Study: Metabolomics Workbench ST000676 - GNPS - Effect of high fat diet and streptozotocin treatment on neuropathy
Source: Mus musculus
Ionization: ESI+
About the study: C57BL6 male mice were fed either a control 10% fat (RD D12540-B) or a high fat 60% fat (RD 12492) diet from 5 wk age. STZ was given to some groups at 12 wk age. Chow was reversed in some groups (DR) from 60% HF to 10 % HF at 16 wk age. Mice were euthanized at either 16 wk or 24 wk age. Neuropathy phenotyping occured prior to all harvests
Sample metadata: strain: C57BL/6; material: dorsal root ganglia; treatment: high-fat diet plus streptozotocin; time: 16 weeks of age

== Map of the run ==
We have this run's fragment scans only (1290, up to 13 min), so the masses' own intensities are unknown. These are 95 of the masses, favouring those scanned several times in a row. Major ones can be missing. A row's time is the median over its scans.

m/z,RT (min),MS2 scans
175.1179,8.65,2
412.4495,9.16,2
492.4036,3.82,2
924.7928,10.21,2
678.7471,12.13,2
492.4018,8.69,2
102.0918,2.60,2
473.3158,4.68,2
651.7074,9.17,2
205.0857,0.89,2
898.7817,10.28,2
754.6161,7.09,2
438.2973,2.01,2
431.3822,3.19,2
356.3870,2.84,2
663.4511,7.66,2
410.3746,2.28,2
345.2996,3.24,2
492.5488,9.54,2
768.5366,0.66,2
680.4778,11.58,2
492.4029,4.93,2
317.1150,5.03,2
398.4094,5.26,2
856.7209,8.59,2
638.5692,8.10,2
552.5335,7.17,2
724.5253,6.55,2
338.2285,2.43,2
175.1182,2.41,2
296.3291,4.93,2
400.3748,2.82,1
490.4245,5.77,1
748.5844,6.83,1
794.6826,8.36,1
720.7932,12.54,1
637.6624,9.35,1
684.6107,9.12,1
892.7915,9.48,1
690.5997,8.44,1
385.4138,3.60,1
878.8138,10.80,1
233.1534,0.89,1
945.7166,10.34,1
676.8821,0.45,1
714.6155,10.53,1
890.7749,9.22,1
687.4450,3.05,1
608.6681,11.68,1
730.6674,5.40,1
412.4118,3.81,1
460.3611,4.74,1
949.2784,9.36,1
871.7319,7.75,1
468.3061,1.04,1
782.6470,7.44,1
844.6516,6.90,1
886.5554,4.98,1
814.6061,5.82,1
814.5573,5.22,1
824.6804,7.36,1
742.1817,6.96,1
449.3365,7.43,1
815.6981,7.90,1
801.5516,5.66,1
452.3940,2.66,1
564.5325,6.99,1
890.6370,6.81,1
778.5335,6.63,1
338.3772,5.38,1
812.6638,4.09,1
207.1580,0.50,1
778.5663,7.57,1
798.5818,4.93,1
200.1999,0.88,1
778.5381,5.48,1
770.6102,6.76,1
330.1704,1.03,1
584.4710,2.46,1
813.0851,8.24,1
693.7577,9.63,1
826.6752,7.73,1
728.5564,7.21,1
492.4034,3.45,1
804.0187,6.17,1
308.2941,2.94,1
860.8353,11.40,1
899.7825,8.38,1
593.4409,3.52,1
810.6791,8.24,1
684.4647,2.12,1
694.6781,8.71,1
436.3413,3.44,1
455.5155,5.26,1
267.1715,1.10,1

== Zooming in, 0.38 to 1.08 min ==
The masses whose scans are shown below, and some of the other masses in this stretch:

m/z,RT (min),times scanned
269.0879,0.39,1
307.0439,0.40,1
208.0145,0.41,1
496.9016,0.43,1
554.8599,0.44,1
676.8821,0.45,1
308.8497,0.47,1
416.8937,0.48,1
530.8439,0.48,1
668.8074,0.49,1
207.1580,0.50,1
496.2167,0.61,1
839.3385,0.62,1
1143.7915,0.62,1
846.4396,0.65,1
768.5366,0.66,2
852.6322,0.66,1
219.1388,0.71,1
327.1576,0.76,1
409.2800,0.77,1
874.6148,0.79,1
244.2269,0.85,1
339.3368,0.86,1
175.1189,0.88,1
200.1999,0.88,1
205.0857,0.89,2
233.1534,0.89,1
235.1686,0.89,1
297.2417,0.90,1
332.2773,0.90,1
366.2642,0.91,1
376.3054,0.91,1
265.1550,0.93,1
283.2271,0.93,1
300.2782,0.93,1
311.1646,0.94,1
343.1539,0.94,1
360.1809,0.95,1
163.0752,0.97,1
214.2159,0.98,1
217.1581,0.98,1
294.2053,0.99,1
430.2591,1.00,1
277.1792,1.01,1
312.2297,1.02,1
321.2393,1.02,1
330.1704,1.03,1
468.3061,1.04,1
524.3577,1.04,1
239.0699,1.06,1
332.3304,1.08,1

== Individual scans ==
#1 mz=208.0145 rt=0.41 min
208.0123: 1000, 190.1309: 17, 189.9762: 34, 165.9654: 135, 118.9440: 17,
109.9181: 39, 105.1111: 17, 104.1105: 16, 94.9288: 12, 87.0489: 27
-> Likely inorganic or metal-containing ion.

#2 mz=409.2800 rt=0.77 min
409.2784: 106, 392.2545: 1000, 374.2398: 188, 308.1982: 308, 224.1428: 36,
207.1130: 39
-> Best ion formula, uncertain: C21H37N4O4+.
Peak formulas, by exact mass: 392.2545 = C21H34N3O4+ loss of NH3; 409.2784 = C21H37N4O4+ (precursor)

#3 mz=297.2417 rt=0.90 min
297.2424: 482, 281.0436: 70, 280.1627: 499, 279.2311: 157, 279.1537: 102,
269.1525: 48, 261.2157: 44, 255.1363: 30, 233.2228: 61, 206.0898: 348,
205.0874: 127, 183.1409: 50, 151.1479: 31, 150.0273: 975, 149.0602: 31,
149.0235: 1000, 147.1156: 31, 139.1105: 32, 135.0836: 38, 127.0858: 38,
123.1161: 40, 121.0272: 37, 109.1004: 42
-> Best ion formula, uncertain: C18H33O3+. Another ion of the same compound would help confirm this.

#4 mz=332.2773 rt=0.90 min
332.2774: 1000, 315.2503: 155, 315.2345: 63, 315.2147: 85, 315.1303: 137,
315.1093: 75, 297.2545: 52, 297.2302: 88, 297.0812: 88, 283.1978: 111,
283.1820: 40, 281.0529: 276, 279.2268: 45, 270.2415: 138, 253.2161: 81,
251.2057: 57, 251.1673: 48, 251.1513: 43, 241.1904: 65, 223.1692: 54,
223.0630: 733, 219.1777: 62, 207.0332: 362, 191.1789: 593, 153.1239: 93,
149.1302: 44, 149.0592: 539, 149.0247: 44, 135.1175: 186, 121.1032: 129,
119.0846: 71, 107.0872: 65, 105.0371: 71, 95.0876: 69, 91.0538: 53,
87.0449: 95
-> Best ion formula, uncertain: C18H38NO4+. This scan alone may not settle the call.

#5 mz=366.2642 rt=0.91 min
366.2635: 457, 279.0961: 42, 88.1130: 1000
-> Best ion formula, uncertain: C21H36NO4+.
Peak formulas, by exact mass: 88.1130 = C5H14N+; 366.2635 = C21H36NO4+ (precursor)

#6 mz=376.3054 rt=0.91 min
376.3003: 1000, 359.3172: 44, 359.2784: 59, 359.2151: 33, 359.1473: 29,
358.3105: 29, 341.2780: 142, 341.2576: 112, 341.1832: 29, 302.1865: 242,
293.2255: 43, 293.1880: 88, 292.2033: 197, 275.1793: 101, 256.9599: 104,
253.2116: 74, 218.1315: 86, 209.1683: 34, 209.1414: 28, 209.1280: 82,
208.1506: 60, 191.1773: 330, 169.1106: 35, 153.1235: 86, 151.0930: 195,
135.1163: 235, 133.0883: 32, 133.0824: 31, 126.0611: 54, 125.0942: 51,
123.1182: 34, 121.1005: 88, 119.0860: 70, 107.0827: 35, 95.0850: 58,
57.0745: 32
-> Best ion formula, uncertain: C20H42NO5+. This scan alone may not settle the call.

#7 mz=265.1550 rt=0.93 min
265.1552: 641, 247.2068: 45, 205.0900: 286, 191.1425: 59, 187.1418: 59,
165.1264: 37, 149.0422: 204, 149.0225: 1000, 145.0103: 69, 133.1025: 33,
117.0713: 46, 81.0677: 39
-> Best ion formula, uncertain: C14H26KO2+. Another ion of the same compound would help confirm this.

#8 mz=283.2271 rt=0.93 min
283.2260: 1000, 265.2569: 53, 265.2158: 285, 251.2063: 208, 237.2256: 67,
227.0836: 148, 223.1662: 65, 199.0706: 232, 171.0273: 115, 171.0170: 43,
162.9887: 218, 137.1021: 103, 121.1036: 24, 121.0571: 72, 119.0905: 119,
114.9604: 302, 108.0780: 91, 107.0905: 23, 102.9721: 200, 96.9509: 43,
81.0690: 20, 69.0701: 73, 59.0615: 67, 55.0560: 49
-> By mass alone: 81.0690 C6H9+, 69.0701 C5H9+.

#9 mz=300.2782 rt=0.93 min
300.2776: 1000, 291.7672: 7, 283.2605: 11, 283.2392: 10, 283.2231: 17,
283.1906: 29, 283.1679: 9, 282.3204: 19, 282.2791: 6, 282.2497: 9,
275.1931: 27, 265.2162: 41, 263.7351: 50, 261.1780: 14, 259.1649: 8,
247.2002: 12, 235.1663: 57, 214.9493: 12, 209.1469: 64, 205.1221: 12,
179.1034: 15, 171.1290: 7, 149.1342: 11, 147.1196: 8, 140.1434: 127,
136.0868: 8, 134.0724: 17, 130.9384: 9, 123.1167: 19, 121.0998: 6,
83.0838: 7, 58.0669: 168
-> No confident match or formula.

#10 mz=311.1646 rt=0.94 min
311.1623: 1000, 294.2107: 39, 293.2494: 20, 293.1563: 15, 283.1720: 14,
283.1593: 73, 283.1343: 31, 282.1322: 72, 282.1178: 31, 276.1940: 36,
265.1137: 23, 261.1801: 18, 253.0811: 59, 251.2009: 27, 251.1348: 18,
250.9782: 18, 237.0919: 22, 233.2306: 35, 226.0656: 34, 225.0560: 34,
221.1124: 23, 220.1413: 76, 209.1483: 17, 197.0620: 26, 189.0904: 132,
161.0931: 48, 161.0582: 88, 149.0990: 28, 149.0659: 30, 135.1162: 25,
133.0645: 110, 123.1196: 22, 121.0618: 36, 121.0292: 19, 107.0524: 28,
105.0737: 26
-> Best ion formula, uncertain: C20H23O3+. This scan alone may not settle the call.

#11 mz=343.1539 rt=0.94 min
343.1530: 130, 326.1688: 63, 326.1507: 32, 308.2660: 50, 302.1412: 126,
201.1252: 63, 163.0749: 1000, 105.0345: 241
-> Tentatively Di(propylene glycol) dibenzoate, CC(COCC(C)OC(=O)c1ccccc1)OC(=O)c1ccccc1 or a related isomer (C20H22O5, [M+H]+). This scan alone may not settle the call.
Peak formulas, by exact mass: 105.0345 = C7H5O+; 163.0749 = C10H11O2+ loss of C10H12O3; 343.1530 = C20H23O5+ (precursor)
Chance of each structure for C20H22O5 [M+H]+: 38% Di(propylene glycol) dibenzoate, CC(COCC(C)OC(=O)c1ccccc1)OC(=O)c1ccccc1; 5% 2-(2-benzoyloxypropoxy)propyl benzoate, CC(COC(=O)c1ccccc1)OCC(C)OC(=O)c1ccccc1; 4% 3-(3-benzoyloxypropoxy)propyl benzoate, O=C(OCCCOCCCOC(=O)c1ccccc1)c1ccccc1; 53% other

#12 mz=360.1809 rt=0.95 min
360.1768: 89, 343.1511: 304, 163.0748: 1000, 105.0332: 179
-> Comes out with scan 11, and together they fit one molecule, C20H22O5, as [M+H]+ there and [M+NH4]+ here. Tentatively Di(propylene glycol) dibenzoate, CC(COCC(C)OC(=O)c1ccccc1)OC(=O)c1ccccc1 or a related isomer (C20H22O5, [M+NH4]+).
Peak formulas, by exact mass: 105.0332 = C7H5O+; 163.0748 = C10H11O2+ loss of C10H15NO3; 360.1768 = C20H26NO5+ (precursor)
Chance of each structure for C20H22O5 [M+NH4]+: 40% Di(propylene glycol) dibenzoate, CC(COCC(C)OC(=O)c1ccccc1)OC(=O)c1ccccc1; 8% 3-(3-benzoyloxypropoxy)propyl benzoate, O=C(OCCCOCCCOC(=O)c1ccccc1)c1ccccc1; 4% 2-(2-benzoyloxypropoxy)propyl benzoate, CC(COC(=O)c1ccccc1)OCC(C)OC(=O)c1ccccc1; 3% 2-(1-benzoyloxypropan-2-yloxy)propyl benzoate, CC(COC(=O)c1ccccc1)OC(C)COC(=O)c1ccccc1; 45% other

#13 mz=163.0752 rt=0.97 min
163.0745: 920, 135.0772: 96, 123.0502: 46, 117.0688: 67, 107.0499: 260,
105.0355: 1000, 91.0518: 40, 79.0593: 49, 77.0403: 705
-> Best ion formula, uncertain: C10H11O2+. This scan alone may not settle the call. Some main peaks are unassigned, so the spectrum may be mixed.

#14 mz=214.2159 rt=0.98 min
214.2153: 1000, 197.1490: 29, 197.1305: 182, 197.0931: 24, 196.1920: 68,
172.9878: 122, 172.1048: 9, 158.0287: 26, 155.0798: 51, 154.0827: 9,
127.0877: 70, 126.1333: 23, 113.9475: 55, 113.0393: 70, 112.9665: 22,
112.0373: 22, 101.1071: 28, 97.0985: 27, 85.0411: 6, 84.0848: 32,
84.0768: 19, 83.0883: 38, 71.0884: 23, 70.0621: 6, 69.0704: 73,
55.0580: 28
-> Best ion formula, uncertain: C13H28NO+. The call may need more than this one scan.

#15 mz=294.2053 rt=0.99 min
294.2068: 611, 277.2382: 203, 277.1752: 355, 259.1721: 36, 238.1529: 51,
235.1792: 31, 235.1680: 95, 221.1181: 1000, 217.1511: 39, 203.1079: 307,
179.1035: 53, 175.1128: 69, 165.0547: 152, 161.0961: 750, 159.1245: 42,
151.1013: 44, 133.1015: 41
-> Best ion formula, uncertain: C17H28NO3+. Another ion of the same compound would help confirm this.
Peak formulas, by exact mass: 133.1015 = C10H13+ loss of C7H15NO3; 161.0961 = C11H13O+ loss of C6H15NO2; 165.0547 = C9H9O3+ loss of C8H19N; 221.1181 = C13H17O3+ loss of C4H11N; 235.1680 = C15H23O2+ loss of C2H5NO; 294.2068 = C17H28NO3+ (precursor)

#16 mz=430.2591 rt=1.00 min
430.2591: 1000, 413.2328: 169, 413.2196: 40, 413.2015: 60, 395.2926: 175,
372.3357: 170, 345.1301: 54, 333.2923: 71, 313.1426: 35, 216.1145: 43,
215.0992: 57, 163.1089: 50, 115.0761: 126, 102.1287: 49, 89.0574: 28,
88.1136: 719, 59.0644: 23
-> Losses from the precursor: NH3 to 413.2328. By mass alone: 115.0761 C6H11O2+.

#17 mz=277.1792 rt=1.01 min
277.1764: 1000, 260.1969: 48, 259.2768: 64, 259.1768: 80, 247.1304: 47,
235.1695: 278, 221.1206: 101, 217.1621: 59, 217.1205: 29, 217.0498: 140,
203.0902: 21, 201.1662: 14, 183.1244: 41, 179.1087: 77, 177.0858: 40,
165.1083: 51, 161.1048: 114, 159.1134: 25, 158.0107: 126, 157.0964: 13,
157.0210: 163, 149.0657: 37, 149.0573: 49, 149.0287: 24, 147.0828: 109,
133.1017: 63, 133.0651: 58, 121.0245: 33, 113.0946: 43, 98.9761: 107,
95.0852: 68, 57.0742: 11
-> Losses from the precursor: C2H2O to 235.1695. By mass alone: 133.1017 C10H13+, 95.0852 C7H11+.

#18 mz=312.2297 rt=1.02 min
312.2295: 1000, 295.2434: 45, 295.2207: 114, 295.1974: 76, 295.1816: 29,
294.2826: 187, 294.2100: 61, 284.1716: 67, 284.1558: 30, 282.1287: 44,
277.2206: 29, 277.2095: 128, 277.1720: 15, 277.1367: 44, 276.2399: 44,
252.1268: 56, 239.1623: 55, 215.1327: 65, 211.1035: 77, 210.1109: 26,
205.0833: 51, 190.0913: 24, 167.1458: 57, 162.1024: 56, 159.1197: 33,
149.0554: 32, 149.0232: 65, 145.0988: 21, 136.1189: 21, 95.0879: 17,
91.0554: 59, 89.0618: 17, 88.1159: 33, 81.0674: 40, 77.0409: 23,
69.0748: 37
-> Best ion formula, uncertain: C14H35NO4P+. The call may need more than this one scan.

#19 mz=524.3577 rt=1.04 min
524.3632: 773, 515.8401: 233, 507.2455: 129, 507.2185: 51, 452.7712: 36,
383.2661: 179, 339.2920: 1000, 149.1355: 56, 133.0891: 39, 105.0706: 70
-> Formula candidates: C29H50NO7+, score 0.18. By mass alone: 105.0706 C8H9+.

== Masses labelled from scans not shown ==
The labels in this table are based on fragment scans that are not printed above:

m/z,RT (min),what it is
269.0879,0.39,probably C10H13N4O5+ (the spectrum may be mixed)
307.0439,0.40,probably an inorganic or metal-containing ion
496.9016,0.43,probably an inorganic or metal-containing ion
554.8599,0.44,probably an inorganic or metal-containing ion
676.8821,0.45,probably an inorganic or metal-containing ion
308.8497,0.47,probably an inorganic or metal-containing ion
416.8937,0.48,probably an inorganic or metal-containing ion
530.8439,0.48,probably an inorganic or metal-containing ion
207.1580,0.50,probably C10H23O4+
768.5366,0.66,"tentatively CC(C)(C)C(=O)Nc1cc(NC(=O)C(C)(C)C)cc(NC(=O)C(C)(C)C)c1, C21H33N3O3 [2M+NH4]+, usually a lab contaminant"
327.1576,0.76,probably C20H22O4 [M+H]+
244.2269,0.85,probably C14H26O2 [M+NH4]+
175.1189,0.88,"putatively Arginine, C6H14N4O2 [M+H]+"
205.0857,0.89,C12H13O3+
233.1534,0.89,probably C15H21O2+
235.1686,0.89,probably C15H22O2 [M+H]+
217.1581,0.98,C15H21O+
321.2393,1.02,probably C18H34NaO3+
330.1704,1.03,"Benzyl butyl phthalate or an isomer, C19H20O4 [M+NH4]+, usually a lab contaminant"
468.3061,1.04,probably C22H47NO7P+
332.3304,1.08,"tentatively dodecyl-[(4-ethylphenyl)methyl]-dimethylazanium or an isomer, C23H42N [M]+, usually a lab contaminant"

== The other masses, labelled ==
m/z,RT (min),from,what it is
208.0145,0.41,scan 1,probably an inorganic or metal-containing ion
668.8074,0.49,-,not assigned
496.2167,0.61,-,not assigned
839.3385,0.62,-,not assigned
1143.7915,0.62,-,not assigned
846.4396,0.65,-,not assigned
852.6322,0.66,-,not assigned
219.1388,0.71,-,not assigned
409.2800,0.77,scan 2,tentatively C21H37N4O4+
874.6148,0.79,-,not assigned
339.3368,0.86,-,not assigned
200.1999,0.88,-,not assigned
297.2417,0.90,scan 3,tentatively C18H33O3+
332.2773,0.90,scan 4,tentatively C18H38NO4+
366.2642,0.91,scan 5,tentatively C21H36NO4+
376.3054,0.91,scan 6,tentatively C20H42NO5+
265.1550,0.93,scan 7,tentatively C14H26KO2+
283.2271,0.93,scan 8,not assigned
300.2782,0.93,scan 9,not assigned
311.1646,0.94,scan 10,tentatively C20H23O3+
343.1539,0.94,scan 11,"tentatively Di(propylene glycol) dibenzoate or an isomer, C20H22O5 [M+H]+, usually a lab contaminant"
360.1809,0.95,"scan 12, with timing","probably [M+NH4]+ of the molecule that gives 343.1539 (tentatively Di(propylene glycol) dibenzoate or an isomer), usually a lab contaminant"
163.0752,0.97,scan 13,tentatively C10H11O2+ (the spectrum may be mixed)
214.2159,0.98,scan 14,tentatively C13H28NO+
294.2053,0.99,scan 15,tentatively C17H28NO3+
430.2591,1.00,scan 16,not assigned
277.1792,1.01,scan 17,not assigned
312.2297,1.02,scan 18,tentatively C14H35NO4P+
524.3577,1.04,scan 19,not assigned
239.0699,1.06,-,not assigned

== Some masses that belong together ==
- At 0.94 min, 2 masses probably come from one molecule, tentatively Di(propylene glycol) dibenzoate or an isomer (C20H22O5), usually a lab contaminant: 343.1539 [M+H]+ and 360.1809 [M+NH4]+.